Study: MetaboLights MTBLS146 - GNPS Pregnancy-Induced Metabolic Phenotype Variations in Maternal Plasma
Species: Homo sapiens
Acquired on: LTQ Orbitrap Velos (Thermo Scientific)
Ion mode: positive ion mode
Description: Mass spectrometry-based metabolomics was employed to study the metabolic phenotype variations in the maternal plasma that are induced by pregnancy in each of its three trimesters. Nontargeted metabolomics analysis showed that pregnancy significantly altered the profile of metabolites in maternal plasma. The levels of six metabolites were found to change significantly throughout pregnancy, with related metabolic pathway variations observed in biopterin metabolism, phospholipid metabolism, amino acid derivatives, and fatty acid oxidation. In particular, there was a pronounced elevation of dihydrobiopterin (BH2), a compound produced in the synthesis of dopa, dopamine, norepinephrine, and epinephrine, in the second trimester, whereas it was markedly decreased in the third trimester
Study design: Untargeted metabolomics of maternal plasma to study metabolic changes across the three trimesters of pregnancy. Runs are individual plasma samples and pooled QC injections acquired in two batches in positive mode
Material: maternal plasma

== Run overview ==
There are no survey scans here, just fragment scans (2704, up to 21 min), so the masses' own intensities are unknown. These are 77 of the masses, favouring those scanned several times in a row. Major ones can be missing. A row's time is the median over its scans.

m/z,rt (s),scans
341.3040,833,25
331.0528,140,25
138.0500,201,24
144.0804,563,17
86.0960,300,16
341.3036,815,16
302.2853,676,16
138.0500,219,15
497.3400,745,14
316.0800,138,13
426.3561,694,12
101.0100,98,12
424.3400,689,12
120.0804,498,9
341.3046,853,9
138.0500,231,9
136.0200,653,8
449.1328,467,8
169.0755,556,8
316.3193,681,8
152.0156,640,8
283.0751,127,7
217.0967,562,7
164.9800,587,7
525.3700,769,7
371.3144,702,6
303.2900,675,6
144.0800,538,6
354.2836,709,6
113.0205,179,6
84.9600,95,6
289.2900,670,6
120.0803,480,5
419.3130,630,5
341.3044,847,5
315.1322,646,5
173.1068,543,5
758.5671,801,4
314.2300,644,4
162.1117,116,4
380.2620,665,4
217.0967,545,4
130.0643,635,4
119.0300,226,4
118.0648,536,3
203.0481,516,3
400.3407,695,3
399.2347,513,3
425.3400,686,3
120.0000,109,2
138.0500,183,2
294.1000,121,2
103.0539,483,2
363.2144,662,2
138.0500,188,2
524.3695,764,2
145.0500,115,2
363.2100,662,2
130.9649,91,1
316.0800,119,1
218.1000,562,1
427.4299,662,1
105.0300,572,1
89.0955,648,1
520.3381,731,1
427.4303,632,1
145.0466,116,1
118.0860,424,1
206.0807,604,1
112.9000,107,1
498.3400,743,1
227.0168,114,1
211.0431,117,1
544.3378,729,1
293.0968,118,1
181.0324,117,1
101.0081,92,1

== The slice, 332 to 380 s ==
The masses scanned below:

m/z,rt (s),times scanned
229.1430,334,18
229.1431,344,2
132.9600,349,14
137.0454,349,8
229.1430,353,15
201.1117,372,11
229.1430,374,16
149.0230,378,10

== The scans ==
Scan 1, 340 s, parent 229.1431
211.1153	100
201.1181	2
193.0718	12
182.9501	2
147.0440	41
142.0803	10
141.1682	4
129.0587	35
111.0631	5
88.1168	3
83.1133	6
Tentative composition C12H21O4+. A better scan would help confirm this. Some main peaks are unassigned, so the spectrum may be mixed.

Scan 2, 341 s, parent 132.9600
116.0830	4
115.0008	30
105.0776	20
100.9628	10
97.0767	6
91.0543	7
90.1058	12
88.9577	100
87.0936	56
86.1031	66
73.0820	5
Likely inorganic or metal-containing ion. A better scan would help confirm this.

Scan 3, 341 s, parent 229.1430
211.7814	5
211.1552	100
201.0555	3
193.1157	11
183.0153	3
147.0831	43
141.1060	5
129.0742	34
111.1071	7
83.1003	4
Tentative composition C12H21O4+. A better scan would help confirm this. Some main peaks are unassigned, so the spectrum may be mixed.

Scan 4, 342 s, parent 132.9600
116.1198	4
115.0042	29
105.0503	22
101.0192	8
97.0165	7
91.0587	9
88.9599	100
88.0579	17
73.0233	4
Likely inorganic or metal-containing ion. A better scan would help confirm this.

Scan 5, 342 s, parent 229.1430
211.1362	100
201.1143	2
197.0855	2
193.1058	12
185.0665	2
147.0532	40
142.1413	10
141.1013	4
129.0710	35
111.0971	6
Tentative composition C12H21O4+. A better scan would help confirm this.

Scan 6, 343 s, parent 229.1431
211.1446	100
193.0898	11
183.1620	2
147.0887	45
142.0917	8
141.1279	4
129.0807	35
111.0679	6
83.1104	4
Tentative composition C12H21O4+. A better scan would help confirm this. Some main peaks are unassigned, so the spectrum may be mixed.

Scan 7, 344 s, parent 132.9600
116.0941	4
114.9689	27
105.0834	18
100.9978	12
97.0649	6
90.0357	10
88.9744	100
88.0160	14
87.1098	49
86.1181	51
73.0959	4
Likely inorganic or metal-containing ion. A better scan would help confirm this.

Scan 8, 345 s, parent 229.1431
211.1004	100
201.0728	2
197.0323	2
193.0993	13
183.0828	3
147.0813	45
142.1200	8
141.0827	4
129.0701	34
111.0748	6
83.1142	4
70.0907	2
Tentative composition C12H21O4+. A better scan would help confirm this. Some main peaks are unassigned, so the spectrum may be mixed.

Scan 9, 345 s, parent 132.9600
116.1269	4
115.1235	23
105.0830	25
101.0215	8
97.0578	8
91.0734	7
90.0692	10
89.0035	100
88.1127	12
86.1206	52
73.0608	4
Likely inorganic or metal-containing ion. A better scan would help confirm this.

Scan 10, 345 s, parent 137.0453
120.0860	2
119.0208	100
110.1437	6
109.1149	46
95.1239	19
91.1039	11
Tentative composition C5H5N4O+. Some main peaks are unassigned, so the spectrum may be mixed.

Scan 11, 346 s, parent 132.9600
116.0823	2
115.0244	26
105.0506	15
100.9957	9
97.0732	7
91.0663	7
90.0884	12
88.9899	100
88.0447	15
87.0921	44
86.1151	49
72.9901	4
Likely inorganic or metal-containing ion. A better scan would help confirm this.

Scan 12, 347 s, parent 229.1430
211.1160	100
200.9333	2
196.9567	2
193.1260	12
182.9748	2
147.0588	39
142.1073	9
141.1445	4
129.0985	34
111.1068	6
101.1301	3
Tentative composition C12H21O4+. A better scan would help confirm this. Some main peaks are unassigned, so the spectrum may be mixed.

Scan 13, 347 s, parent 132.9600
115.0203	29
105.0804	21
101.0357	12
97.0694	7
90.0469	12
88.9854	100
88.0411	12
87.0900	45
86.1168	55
Likely inorganic or metal-containing ion. A better scan would help confirm this.

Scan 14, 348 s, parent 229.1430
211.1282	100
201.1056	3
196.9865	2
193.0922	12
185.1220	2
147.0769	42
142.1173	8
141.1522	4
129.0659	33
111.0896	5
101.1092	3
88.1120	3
Tentative composition C12H21O4+. A better scan would help confirm this. Some main peaks are unassigned, so the spectrum may be mixed.

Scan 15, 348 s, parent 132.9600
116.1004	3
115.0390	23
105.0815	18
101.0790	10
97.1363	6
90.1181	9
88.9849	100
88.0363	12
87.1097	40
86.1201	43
Likely inorganic or metal-containing ion. A better scan would help confirm this.

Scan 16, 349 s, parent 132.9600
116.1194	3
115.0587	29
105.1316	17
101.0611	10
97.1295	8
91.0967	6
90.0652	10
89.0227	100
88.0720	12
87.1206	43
Likely inorganic or metal-containing ion. A better scan would help confirm this.

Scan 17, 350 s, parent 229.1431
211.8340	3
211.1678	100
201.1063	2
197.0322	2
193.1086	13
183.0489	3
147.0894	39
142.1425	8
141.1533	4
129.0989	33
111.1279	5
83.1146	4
Tentative composition C12H21O4+. A better scan would help confirm this. Some main peaks are unassigned, so the spectrum may be mixed.

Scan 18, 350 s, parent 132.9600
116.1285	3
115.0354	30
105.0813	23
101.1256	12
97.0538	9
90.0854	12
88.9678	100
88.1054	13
Likely inorganic or metal-containing ion. A better scan would help confirm this.

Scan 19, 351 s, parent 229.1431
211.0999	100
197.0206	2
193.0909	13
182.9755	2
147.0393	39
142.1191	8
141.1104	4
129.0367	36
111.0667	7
Tentative composition C12H21O4+. A better scan would help confirm this. Some main peaks are unassigned, so the spectrum may be mixed.

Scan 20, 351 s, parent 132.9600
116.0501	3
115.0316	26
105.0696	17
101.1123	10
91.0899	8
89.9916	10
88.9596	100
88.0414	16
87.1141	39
Likely inorganic or metal-containing ion. A better scan would help confirm this.

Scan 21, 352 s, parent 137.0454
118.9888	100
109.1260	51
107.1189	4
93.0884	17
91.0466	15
Tentative composition C5H5N4O+. Some main peaks are unassigned, so the spectrum may be mixed.

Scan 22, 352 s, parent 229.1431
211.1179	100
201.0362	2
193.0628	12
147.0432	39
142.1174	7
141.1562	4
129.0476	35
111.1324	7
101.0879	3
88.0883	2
Tentative composition C12H21O4+. A better scan would help confirm this. Some main peaks are unassigned, so the spectrum may be mixed.

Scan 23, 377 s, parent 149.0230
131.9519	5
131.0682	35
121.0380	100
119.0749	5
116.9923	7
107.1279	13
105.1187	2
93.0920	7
Tentative composition C8H5O3+. A better scan would help confirm this. Some main peaks are unassigned, so the spectrum may be mixed.

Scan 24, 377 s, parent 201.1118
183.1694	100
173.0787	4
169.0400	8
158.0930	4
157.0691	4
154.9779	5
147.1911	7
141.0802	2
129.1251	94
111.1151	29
Tentative composition C10H17O4+. A better scan would help confirm this. Some main peaks are unassigned, so the spectrum may be mixed.

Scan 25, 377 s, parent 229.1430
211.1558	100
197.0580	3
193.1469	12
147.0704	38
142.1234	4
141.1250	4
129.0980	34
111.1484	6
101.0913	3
Ion formula C12H21O4+; adduct and structure open. A better scan would help confirm this. Some main peaks are unassigned, so the spectrum may be mixed.

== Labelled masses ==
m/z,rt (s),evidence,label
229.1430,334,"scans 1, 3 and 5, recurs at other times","tentatively C12H21O4+ (the spectrum may be mixed) (perhaps background, or a peak's tail)"
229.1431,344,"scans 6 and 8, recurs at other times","tentatively C12H21O4+ (the spectrum may be mixed) (perhaps background, or a peak's tail)"
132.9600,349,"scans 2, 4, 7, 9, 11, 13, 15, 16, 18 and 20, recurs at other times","probably an inorganic or metal-containing ion (perhaps background, or a peak's tail)"
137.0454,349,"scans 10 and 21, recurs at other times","tentatively C5H5N4O+ (the spectrum may be mixed) (perhaps background, or a peak's tail)"
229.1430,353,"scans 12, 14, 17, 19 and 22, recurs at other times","tentatively C12H21O4+ (the spectrum may be mixed) (perhaps background, or a peak's tail)"
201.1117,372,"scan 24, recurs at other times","tentatively C10H17O4+ (the spectrum may be mixed) (perhaps background, or a peak's tail)"
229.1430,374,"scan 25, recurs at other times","probably C12H21O4+ (the spectrum may be mixed) (perhaps background, or a peak's tail)"
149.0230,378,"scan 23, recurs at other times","tentatively C8H5O3+ (the spectrum may be mixed) (perhaps background, or a peak's tail)"